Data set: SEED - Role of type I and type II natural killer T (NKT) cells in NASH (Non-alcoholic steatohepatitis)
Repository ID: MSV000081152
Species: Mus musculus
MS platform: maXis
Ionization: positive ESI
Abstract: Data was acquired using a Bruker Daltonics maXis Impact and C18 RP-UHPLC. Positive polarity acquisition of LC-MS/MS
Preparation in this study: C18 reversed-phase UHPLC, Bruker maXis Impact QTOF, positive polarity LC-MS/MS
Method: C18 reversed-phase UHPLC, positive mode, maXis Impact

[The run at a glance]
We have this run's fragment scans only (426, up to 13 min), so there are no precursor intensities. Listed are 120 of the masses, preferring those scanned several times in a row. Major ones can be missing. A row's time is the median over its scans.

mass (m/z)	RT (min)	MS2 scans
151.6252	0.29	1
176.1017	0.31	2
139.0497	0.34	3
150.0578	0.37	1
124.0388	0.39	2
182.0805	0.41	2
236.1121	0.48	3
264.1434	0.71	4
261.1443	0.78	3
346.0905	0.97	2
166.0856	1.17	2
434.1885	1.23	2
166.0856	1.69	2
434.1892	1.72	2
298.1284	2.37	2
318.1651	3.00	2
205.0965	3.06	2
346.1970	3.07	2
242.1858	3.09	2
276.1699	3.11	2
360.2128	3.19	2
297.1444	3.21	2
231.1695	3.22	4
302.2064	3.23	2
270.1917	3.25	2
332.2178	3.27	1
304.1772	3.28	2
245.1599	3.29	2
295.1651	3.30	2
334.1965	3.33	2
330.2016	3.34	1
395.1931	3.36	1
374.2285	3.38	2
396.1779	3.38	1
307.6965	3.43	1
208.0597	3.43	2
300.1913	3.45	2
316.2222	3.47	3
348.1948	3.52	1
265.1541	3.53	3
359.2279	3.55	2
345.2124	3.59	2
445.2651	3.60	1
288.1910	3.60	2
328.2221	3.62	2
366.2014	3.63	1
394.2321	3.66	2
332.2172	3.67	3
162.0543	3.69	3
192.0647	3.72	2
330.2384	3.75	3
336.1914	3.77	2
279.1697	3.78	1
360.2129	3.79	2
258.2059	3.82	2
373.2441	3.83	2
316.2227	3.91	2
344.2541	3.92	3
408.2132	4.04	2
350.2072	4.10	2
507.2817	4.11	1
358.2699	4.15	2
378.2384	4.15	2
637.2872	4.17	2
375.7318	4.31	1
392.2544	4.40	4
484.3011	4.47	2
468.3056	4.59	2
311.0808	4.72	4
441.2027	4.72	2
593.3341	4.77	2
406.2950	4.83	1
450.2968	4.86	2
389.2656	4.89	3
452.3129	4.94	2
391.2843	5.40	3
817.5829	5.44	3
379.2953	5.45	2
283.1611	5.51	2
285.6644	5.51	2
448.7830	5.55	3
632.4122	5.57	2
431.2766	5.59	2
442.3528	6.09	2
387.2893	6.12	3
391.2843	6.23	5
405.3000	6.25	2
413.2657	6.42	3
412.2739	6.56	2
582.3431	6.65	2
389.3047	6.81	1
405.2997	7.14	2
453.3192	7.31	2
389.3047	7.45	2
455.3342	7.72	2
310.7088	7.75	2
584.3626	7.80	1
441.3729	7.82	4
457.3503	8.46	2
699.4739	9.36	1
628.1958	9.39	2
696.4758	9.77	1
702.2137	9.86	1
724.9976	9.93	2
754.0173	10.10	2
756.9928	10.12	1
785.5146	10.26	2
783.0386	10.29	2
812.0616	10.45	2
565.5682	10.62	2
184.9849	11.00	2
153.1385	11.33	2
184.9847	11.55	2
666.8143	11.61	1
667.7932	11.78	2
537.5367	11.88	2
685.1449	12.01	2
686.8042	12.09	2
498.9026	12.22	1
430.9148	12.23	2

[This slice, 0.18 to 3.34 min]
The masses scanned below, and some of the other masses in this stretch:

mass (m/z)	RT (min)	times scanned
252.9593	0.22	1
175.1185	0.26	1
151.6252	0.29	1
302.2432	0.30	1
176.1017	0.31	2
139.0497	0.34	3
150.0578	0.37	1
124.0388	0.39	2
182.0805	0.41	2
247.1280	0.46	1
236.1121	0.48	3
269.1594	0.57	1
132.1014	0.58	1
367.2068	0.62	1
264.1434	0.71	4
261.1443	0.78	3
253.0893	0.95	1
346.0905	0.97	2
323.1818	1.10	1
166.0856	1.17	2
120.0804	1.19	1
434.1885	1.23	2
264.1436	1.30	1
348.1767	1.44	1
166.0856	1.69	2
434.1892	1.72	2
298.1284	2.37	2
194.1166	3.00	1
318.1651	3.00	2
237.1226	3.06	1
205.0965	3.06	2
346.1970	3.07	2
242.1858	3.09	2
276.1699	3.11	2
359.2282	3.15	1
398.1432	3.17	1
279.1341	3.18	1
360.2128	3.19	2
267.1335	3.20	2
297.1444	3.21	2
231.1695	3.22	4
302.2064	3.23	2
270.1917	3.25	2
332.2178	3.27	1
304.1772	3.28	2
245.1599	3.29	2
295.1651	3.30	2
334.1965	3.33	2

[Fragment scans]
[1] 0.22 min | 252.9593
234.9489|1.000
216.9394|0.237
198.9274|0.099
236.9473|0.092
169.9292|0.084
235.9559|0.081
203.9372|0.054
Likely inorganic or metal-containing ion.

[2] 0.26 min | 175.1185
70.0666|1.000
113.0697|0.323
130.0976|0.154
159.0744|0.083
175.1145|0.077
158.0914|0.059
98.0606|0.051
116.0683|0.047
Likely Arginine, NC(N)=NCCCC(N)C(=O)O (C6H14N4O2, [M+H]+).

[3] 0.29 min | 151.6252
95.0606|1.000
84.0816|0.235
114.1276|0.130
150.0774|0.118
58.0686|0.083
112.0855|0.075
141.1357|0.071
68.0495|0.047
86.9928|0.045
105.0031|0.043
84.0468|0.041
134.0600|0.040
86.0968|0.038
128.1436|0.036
No confident formula. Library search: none.

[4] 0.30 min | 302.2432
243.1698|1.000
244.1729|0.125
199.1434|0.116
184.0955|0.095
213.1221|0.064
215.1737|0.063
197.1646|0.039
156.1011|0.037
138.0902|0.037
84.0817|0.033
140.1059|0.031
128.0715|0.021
Ion formula probably C15H32N3O3+.
Assigned peaks: 243.1698 C12H23N2O3+ (loss of C3H9N); 215.1737 C11H23N2O2+ (loss of C4H9NO); 199.1434 C10H19N2O2+

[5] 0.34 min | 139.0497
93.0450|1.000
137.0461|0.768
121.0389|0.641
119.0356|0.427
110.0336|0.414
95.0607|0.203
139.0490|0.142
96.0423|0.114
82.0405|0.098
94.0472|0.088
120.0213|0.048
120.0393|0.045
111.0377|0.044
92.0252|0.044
Likely Urocanic acid, O=C(O)C=Cc1cnc[nH]1 (C6H6N2O2, [M+H]+). Class: Azoles.
Chance of each structure for C6H6N2O2 [M+H]+: Urocanic acid, O=C(O)C=Cc1cnc[nH]1 83%; 2-(1H-pyrimidin-6-ylidene)acetic acid, O=C(O)C=C1C=CN=CN1 6%; something else 11%
Assigned peaks: 121.0389 C6H5N2O+ (loss of H2O); 95.0607 C5H7N2+ (loss of CO2); 93.0450 C5H5N2+ (loss of CH2O2)

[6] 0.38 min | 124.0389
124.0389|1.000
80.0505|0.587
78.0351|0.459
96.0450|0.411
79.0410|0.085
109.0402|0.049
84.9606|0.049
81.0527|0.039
Ion formula probably C6H6NO2+. This spectrum alone may not be enough to confirm it.

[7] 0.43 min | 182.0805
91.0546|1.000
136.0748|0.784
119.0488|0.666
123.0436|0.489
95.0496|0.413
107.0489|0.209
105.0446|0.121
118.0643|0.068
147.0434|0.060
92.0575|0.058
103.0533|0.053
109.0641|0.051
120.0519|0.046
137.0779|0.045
[M+H]+ of Tyrosine (C9H11NO3); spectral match. NC(Cc1ccc(O)cc1)C(=O)O. Belongs to Carboxylic acids and derivatives.
Assigned peaks: 147.0434 C9H7O2+ (loss of H2O + NH3); 136.0748 C8H10NO+ tyrosine immonium; 123.0436 C7H7O2+ (loss of C2H5NO); 119.0488 C8H7O+ (loss of CH5NO2); 118.0643 C8H8N+ (loss of CH2O2 + H2O); 109.0641 C7H9O+ from *Cc1ccc(O)cc1; 107.0489 C7H7O+ hydroxybenzyl; 103.0533 C8H7+ (loss of CH5NO3); 95.0496 C6H7O+ from *c1ccc(O)cc1; 91.0546 C7H7+ benzyl/tropylium

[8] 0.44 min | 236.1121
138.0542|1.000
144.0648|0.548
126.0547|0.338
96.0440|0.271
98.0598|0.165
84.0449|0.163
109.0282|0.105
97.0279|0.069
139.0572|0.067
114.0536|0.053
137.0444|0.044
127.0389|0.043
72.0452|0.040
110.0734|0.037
Tentatively Methyl 2-acetamido-2-deoxy-glucopyranoside, COC1OC(CO)C(O)C(O)C1NC(C)=O (C9H17NO6, [M+H]+). Class: Organooxygen compounds.
Chance of each structure for C9H17NO6 [M+H]+: Methyl 2-acetamido-2-deoxy-glucopyranoside, COC1OC(CO)C(O)C(O)C1NC(C)=O 53%; COC1C(O)C(CO)OC(O)C1NC(C)=O 12%; something else 35%
Assigned peaks: 144.0648 C6H10NO3+ (loss of C3H8O3); 138.0542 C7H8NO2+; 137.0444 C4H9O5+ (loss of C5H9NO); 127.0389 C6H7O3+; 126.0547 C6H8NO2+; 114.0536 C5H8NO2+; 109.0282 C6H5O2+; 98.0598 C5H8NO+; 97.0279 C5H5O2+; 96.0440 C5H6NO+; 84.0449 C4H6NO+

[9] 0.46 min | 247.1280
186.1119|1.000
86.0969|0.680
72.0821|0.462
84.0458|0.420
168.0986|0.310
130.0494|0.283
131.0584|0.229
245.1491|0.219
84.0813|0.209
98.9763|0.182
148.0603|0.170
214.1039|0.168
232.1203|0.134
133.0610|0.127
C10H19N2O5+; most likely C10H18N2O5 as [M+H]+. No structure assigned. Class: Carboxylic acids and derivatives.
Assigned peaks: 186.1119 C9H16NO3+ (loss of CH3NO2); 148.0603 C5H10NO4+ (loss of C5H9NO); 133.0610 C4H9N2O3+; 130.0494 C5H8NO3+; 86.0969 C5H12N+; 84.0813 C5H10N+

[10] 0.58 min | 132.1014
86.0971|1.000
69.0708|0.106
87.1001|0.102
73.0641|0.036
[M+H]+ of C6H13NO2; a weak lead is Isoleucine, CCC(C)C(N)C(=O)O or something close to it. This scan alone may not settle the call.
Assigned peaks: 86.0971 C5H12N+ (loss of CH2O2)

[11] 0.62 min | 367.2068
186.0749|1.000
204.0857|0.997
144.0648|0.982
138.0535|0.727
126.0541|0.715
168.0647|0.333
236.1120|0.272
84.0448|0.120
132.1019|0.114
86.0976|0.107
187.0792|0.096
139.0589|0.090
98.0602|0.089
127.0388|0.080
Low-mass fragments fit 144.0648 C6H10NO3+, 132.1019 C6H14NO2+, 127.0388 C6H7O3+, 98.0602 C5H8NO+, 84.0448 C4H6NO+. Candidate ion formulas, none certain: C15H31N2O8+, score 0.32. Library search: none.

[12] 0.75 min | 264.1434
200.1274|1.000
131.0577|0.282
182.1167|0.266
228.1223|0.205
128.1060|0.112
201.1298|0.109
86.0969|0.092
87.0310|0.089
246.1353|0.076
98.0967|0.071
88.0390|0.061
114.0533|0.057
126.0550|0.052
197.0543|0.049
C11H22NO6+; most likely C11H21NO6 as [M+H]+. No structure assigned. Class: Carboxylic acids and derivatives.
Chance of each structure for C11H21NO6 [M+H]+: CC(C)CC(NCC(=O)C(O)C(O)CO)C(=O)O 19%; CC(C)CC(NCC1(O)OCC(O)C1O)C(=O)O (in silico) 16%; something else 65%
Assigned peaks: 228.1223 C11H18NO4+ (loss of 2 H2O); 200.1274 C10H18NO3+ (loss of CH2O2 + H2O); 182.1167 C10H16NO2+; 128.1060 C7H14NO+; 126.0550 C6H8NO2+; 98.0967 C6H12N+; 88.0390 C3H6NO2+; 86.0969 C5H12N+

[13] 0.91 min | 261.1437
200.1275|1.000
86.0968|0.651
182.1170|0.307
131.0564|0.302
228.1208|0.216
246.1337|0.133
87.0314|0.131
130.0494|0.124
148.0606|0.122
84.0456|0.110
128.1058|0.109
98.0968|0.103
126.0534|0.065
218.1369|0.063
Ion formula probably C11H21N2O5+.
Assigned peaks: 218.1369 C10H20NO4+ (loss of HNCO); 200.1275 C10H18NO3+ (loss of CH3NO2); 182.1170 C10H16NO2+ (loss of CH5NO3); 148.0606 C5H10NO4+; 130.0494 C5H8NO3+; 128.1058 C7H14NO+; 98.0968 C6H12N+; 86.0968 C5H12N+

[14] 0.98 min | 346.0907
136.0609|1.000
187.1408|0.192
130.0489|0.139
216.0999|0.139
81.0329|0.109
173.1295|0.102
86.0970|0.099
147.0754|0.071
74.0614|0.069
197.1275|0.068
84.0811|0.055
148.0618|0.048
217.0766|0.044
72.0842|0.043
C11H17N5O6P+; most likely C11H16N5O6P as [M+H]+. No structure assigned.
Chance of each structure for C11H16N5O6P [M+H]+: COC1CC(n2cnc3c(N)ncnc32)OC1COP(=O)(O)O 18%; COP(=O)(O)OCC1OC(n2cnc3c(N)ncnc32)CC1O 14%; something else 68%
Assigned peaks: 197.1275 C10H17N2O2+; 148.0618 C6H6N5+; 147.0754 C5H11N2O3+; 130.0489 C5H8NO3+; 86.0970 C5H12N+; 84.0811 C5H10N+; 81.0329 C5H5O+

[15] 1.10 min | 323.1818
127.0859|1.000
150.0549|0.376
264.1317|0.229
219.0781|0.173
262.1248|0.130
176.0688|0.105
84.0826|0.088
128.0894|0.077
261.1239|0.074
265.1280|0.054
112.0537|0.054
Ion formula probably C14H23N6O3+.
Assigned peaks: 265.1280 C12H17N4O3+ (loss of C2H6N2); 264.1317 C11H16N6O2+•; 176.0688 C8H8N4O+•; 150.0549 C8H8NO2+; 127.0859 C6H11N2O+

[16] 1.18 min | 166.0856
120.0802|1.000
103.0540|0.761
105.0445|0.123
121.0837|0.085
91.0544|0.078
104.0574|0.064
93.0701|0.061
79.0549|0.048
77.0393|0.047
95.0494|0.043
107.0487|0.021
Level 2: Phenylalanine | C9H11NO2 | [M+H]+ | NC(Cc1ccccc1)C(=O)O. Compound class: Organic acids and derivatives / Carboxylic acids and derivatives.
Assigned peaks: 103.0540 C8H7+ (loss of CH5NO2); 95.0494 C6H7O+ (loss of C3H5NO); 93.0701 C7H9+ from *Cc1ccccc1; 91.0544 C7H7+ benzyl/tropylium; 79.0549 C6H7+ from *c1ccccc1

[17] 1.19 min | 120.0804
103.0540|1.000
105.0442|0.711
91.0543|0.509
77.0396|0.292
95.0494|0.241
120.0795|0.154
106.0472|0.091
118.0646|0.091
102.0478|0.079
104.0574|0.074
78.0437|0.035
Ion formula C8H10N+; adduct and structure open. May be an in-source fragment.
Assigned peaks: 103.0540 C8H7+ (loss of NH3); 91.0543 C7H7+ (loss of CH3N)

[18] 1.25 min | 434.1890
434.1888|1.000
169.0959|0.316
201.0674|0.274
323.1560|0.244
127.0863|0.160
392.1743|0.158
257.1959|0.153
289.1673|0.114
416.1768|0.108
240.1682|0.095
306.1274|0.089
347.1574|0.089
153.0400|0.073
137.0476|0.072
C17H32N5O4S2+; most likely C17H31N5O4S2 as [M+H]+. No structure assigned. This scan alone may not settle the call.
Assigned peaks: 434.1888 C17H32N5O4S2+ precursor; 416.1768 C17H30N5O3S2+ (loss of H2O); 323.1560 C12H27N4O2S2+; 306.1274 C15H20N3O2S+; 289.1673 C12H25N4O2S+; 257.1959 C12H25N4O2+; 169.0959 C8H13N2O2+; 137.0476 C7H7NO2+•; 127.0863 C6H11N2O+

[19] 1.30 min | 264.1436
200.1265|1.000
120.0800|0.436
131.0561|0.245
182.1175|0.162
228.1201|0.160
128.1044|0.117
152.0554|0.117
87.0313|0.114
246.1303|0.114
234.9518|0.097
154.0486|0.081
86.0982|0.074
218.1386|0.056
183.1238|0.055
C11H22NO6+; most likely C11H21NO6 as [M+H]+. No structure assigned. Class: Carboxylic acids and derivatives.
Chance of each structure for C11H21NO6 [M+H]+: CC(C)CC(NCC(=O)C(O)C(O)CO)C(=O)O 19%; CC(C)CC(NCC1(O)OCC(O)C1O)C(=O)O (in silico) 16%; something else 65%
Assigned peaks: 218.1386 C10H20NO4+ (loss of CH2O2); 200.1265 C10H18NO3+ (loss of CH2O2 + H2O); 182.1175 C10H16NO2+; 152.0554 C4H10NO5+

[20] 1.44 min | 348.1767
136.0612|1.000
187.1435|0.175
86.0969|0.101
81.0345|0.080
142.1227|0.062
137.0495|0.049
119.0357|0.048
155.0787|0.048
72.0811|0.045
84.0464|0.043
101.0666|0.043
Low-mass fragments fit 142.1227 C8H16NO+, 86.0969 C5H12N+. No confident formula. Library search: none.

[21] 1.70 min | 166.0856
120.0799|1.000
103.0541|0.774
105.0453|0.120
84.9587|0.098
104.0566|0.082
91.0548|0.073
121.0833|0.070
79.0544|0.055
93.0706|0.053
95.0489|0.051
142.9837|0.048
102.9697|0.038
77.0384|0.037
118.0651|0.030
C9H11NO2, seen as [M+H]+. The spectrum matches Phenylalanine, NC(Cc1ccccc1)C(=O)O (MSI level 2). (Carboxylic acids and derivatives).
Assigned peaks: 118.0651 C8H8N+ (loss of CH4O2); 103.0541 C8H7+ (loss of CH5NO2); 95.0489 C6H7O+ (loss of C3H5NO); 91.0548 C7H7+ benzyl/tropylium; 79.0544 C6H7+ from *c1ccccc1

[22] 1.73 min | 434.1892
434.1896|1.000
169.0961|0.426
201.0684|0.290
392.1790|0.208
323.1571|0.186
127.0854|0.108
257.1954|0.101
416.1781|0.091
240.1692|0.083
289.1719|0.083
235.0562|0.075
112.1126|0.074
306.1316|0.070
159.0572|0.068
C17H32N5O4S2+; most likely C17H31N5O4S2 as [M+H]+. No structure assigned.
Assigned peaks: 434.1896 C17H32N5O4S2+ precursor; 416.1781 C17H30N5O3S2+ (loss of H2O); 257.1954 C12H25N4O2+; 240.1692 C12H22N3O2+; 169.0961 C8H13N2O2+; 127.0854 C6H11N2O+; 112.1126 C7H14N+

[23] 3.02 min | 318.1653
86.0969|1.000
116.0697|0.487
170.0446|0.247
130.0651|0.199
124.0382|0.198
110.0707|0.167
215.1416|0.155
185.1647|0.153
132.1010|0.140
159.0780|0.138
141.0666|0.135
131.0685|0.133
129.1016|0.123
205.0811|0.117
Ion formula probably C13H24N3O6+. This scan alone may not settle the call.
Chance of each structure for C13H23N3O6 [M+H]+: Leu-Asp-Ala, CC(C)CC(N)C(=O)NC(CC(=O)O)C(=O)NC(C)C(=O)O 11%; Leu-Glu-Gly, CC(C)CC(N)C(=O)NC(CCC(=O)O)C(=O)NCC(=O)O 11%; Ile-Asp-Ala, CCC(C)C(N)C(=O)NC(CC(=O)O)C(=O)NC(C)C(=O)O 8%; Ile-Glu-Gly, CCC(C)C(N)C(=O)NC(CCC(=O)O)C(=O)NCC(=O)O 4%; Ile-Ala-Asp, CCC(C)C(N)C(=O)NC(C)C(=O)NC(CC(=O)O)C(=O)O 4%; something else 62%
Assigned peaks: 205.0811 C7H13N2O5+; 185.1647 C10H21N2O+; 170.0446 C7H8NO4+; 159.0780 C9H9N3+•; 132.1010 C6H14NO2+; 130.0651 C9H8N+; 129.1016 C6H13N2O+; 124.0382 C6H6NO2+; 116.0697 C5H10NO2+; 110.0707 C5H8N3+; 86.0969 C5H12N+

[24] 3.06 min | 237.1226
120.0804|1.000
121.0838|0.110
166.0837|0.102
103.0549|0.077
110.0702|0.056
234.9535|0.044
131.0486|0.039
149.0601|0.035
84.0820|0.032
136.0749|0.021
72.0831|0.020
C12H17N2O3+; most likely C12H16N2O3 as [M+H]+. No structure assigned. Class: Carboxylic acids and derivatives. This scan alone may not settle the call.

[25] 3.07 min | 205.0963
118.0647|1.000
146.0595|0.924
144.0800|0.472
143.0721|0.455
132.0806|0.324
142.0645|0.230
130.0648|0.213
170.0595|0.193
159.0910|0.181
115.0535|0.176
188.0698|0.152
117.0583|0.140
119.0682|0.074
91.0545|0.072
Level 2: Tryptophan | C11H12N2O2 | [M+H]+ | NC(Cc1c[nH]c2ccccc12)C(=O)O. Belongs to Organoheterocyclic compounds > Indoles and derivatives.
Assigned peaks: 188.0698 C11H10NO2+ (loss of NH3); 170.0595 C11H8NO+ (loss of H2O + NH3); 159.0910 C10H11N2+ tryptophan immonium; 146.0595 C9H8NO+ (loss of C2H5NO); 144.0800 C10H10N+ (loss of CH3NO2); 143.0721 C10H9N+•; 142.0645 C10H8N+ (loss of CH5NO2); 132.0806 C9H10N+ from *Cc1c[nH]c2ccccc12; 130.0648 C9H8N+ indolylmethyl (quinolinium); 118.0647 C8H8N+ from *c1c[nH]c2ccccc12; 115.0535 C9H7+ (loss of C2H6N2O2); 91.0545 C7H7+

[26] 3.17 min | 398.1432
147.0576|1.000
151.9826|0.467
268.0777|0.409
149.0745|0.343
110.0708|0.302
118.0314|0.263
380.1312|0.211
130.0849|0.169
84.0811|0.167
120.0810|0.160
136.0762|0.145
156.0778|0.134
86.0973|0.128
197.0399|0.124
Losses from the precursor: H2O to 380.1312. Low-mass fragments fit 136.0762 C8H10NO+, 110.0708 C5H8N3+, 84.0811 C5H10N+. Often a marker: 110.0708 (histidine immonium), 84.0811 (lysine or pipecolate immonium); isomers are possible. No confident formula. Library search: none.

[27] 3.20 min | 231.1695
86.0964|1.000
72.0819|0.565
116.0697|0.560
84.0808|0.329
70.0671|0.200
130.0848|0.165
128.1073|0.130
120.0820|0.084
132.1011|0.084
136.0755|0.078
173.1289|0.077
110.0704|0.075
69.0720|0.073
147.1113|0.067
C11H23N2O3+; most likely C11H22N2O3 as [M+H]+. No structure assigned. Class: Carboxylic acids and derivatives. This scan alone may not settle the call.
Assigned peaks: 173.1289 C8H17N2O2+ (loss of C3H6O); 147.1113 C6H15N2O2+ (loss of C5H8O); 136.0755 C8H10NO+; 132.1011 C6H14NO2+ (loss of C5H9NO); 128.1073 C7H14NO+; 116.0697 C5H10NO2+; 86.0964 C5H12N+; 84.0808 C5H10N+

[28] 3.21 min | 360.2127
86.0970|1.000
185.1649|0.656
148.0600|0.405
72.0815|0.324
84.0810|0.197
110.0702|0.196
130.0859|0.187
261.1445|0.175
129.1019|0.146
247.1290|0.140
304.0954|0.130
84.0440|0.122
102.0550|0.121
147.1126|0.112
[M+H]+ of C16H29N3O6; a weak lead is Leu-Val-Glu, CC(C)CC(N)C(=O)NC(C(=O)NC(CCC(=O)O)C(=O)O)C(C)C or something close to it. Class: Polypeptides.
Chance of each structure for C16H29N3O6 [M+H]+: Leu-Val-Glu, CC(C)CC(N)C(=O)NC(C(=O)NC(CCC(=O)O)C(=O)O)C(C)C 8%; Ile-Val-Glu, CCC(C)C(N)C(=O)NC(C(=O)NC(CCC(=O)O)C(=O)O)C(C)C 6%; something else 86%
Assigned peaks: 261.1445 C11H21N2O5+ (loss of C5H9NO); 247.1290 C10H19N2O5+; 185.1649 C10H21N2O+; 148.0600 C5H10NO4+; 147.1126 C6H15N2O2+; 130.0859 C6H12NO2+; 129.1019 C6H13N2O+; 110.0702 C5H8N3+; 102.0550 C4H8NO2+; 86.0970 C5H12N+; 84.0810 C5H10N+; 84.0440 C4H6NO+; 72.0815 C4H10N+

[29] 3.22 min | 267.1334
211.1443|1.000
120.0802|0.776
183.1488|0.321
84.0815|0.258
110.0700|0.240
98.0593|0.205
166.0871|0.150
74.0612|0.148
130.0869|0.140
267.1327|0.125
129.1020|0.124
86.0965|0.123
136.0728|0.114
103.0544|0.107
C13H19N2O4+; most likely C13H18N2O4 as [M+H]+. No structure assigned. Class: Carboxylic acids and derivatives.
Assigned peaks: 267.1327 C13H19N2O4+ precursor; 211.1443 C11H19N2O2+ (loss of C2O2); 183.1488 C10H19N2O+ (loss of C3O3); 129.1020 C6H13N2O+; 103.0544 C8H7+; 98.0593 C5H8NO+; 86.0965 C5H12N+

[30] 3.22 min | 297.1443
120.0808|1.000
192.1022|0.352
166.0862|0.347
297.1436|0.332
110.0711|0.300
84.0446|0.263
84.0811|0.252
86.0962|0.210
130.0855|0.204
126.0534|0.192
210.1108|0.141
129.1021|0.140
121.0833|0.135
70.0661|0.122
C14H21N2O5+; most likely C14H20N2O5 as [M+H]+. No structure assigned. Class: Carboxylic acids and derivatives. This scan alone may not settle the call.
Chance of each structure for C14H20N2O5 [M+H]+: CC(=O)NC(CCCCn1cc(O)c(=O)cc1C)C(=O)O (in silico) 6%; CC(=O)NC(CCCCn1ccc(=O)c(O)c1C)C(=O)O (in silico) 4%; CC(=O)NC(CCCCNCC(=O)c1ccco1)C(=O)O (in silico) 3%; something else 87%
Assigned peaks: 297.1436 C14H21N2O5+ precursor; 210.1108 C11H16NO3+ (loss of C3H5NO2); 192.1022 C11H14NO2+; 166.0862 C9H12NO2+; 130.0855 C6H12NO2+; 129.1021 C6H13N2O+; 86.0962 C5H12N+; 84.0811 C5H10N+; 84.0446 C4H6NO+

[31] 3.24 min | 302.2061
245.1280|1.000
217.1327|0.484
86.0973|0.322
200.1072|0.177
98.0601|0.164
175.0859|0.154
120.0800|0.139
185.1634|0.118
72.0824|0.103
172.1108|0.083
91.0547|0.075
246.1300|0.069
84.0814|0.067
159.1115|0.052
Ion formula probably C14H28N3O4+. Some main peaks are unassigned, so the spectrum may be mixed.

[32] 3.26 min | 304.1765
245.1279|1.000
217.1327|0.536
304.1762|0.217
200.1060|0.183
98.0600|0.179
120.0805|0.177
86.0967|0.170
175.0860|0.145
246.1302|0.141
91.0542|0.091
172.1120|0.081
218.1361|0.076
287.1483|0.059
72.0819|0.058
[M+H]+ of C15H21N5O2; probably N=C(N)NCCCC1NC(=O)C(Cc2ccccc2)NC1=O or a near isomer. Class: Carboxylic acids and derivatives.
Assigned peaks: 304.1762 C15H22N5O2+ precursor; 287.1483 C15H19N4O2+ (loss of NH3); 245.1279 C14H17N2O2+ (loss of CH5N3); 217.1327 C13H17N2O+ (loss of C2H5N3O); 200.1060 C13H14NO+; 175.0860 C10H11N2O+; 172.1120 C12H14N+; 98.0600 C5H8NO+; 91.0542 C7H7+; 86.0967 C5H12N+

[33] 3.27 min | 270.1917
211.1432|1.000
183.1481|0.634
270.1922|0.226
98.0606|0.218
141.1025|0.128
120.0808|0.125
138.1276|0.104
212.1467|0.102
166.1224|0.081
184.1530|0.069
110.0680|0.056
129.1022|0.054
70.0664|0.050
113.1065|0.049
[M+H]+ of C12H23N5O2; a weak lead is cyclo(L-Leu-Arg), CC(C)CC1NC(=O)C(CCCNC(=N)N)NC1=O or something close to it. Class: Carboxylic acids and derivatives.
Assigned peaks: 270.1922 C12H24N5O2+ precursor; 211.1432 C11H19N2O2+ (loss of CH5N3); 183.1481 C10H19N2O+ (loss of C2H5N3O); 166.1224 C10H16NO+; 141.1025 C7H13N2O+; 138.1276 C9H16N+; 129.1022 C6H13N2O+; 113.1065 C6H13N2+; 98.0606 C5H8NO+

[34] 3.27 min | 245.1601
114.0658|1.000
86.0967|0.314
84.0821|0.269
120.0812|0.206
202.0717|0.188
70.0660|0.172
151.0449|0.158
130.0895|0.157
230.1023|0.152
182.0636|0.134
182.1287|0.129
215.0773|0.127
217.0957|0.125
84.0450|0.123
C10H21N4O3+; most likely C10H20N4O3 as [M+H]+. No structure assigned. Class: Carboxylic acids and derivatives. This scan alone may not settle the call.
Chance of each structure for C10H20N4O3 [M+H]+: CCC(C)C(NC(=O)CN(C)C(=N)N)C(=O)O 10%; CC(C)CC(NC(=O)CN(C)C(=N)N)C(=O)O 9%; something else 81%
Assigned peaks: 182.1287 C9H16N3O+ (loss of CH5NO2); 114.0658 C4H8N3O+; 86.0967 C5H12N+; 84.0450 C4H6NO+

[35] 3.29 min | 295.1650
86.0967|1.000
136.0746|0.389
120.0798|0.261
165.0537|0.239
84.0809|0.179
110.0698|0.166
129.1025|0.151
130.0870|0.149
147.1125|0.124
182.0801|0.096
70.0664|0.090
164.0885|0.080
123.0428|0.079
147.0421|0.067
[M+H]+ of C15H22N2O4; a weak lead is H-Leu-Tyr-OH, CC(C)CC(N)C(=O)NC(Cc1ccc(O)cc1)C(=O)O or something close to it. Class: Carboxylic acids and derivatives.
Assigned peaks: 182.0801 C9H12NO3+; 165.0537 C9H9O3+; 147.1125 C6H15N2O2+; 136.0746 C8H10NO+; 129.1025 C6H13N2O+; 123.0428 C7H7O2+; 86.0967 C5H12N+; 84.0809 C5H10N+

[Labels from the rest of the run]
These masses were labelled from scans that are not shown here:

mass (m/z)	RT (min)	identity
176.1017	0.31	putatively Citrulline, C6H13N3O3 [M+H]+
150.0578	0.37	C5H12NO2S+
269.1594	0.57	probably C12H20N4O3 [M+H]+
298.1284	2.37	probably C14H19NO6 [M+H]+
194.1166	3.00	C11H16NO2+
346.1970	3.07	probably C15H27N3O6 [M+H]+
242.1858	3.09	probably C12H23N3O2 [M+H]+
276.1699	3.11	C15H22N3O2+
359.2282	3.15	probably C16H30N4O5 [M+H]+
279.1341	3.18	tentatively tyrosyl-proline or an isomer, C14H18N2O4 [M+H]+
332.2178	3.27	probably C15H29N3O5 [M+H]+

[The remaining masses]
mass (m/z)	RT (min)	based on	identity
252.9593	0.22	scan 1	probably an inorganic or metal-containing ion
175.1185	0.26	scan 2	likely Arginine, C6H14N4O2 [M+H]+
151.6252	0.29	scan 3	unassigned
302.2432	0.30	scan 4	tentatively C15H32N3O3+
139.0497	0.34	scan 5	likely Urocanic acid, C6H6N2O2 [M+H]+
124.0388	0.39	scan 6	tentatively C6H6NO2+
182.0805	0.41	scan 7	putatively Tyrosine, C9H11NO3 [M+H]+
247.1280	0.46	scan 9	probably C10H18N2O5 [M+H]+
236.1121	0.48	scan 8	tentatively Methyl 2-acetamido-2-deoxy-glucopyranoside, C9H17NO6 [M+H]+
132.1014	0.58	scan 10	tentatively Isoleucine or an isomer, C6H13NO2 [M+H]+
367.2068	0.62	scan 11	unassigned
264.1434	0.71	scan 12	probably C11H21NO6 [M+H]+
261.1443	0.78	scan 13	tentatively C11H21N2O5+
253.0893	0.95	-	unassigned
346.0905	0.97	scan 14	probably C11H16N5O6P [M+H]+
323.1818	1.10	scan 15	tentatively C14H23N6O3+
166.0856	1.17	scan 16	putatively Phenylalanine, C9H11NO2 [M+H]+
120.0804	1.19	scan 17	probably C8H10N+
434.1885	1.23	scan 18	probably C17H31N5O4S2 [M+H]+
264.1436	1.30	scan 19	probably C11H21NO6 [M+H]+
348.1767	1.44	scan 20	unassigned
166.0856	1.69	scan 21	putatively Phenylalanine, C9H11NO2 [M+H]+
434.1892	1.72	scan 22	probably C17H31N5O4S2 [M+H]+
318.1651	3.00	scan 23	tentatively C13H24N3O6+
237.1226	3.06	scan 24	probably C12H16N2O3 [M+H]+
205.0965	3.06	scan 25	putatively Tryptophan, C11H12N2O2 [M+H]+
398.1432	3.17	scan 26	unassigned
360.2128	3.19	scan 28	tentatively Leu-Val-Glu or an isomer, C16H29N3O6 [M+H]+
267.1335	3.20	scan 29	probably C13H18N2O4 [M+H]+
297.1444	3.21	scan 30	probably C14H20N2O5 [M+H]+
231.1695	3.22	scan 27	probably C11H22N2O3 [M+H]+
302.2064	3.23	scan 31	tentatively C14H28N3O4+ (the spectrum may be mixed)
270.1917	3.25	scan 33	tentatively cyclo(L-Leu-Arg) or an isomer, C12H23N5O2 [M+H]+
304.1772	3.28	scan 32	likely N=C(N)NCCCC1NC(=O)C(Cc2ccccc2)NC1=O or an isomer, C15H21N5O2 [M+H]+
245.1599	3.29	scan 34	probably C10H20N4O3 [M+H]+
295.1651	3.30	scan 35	tentatively H-Leu-Tyr-OH or an isomer, C15H22N2O4 [M+H]+
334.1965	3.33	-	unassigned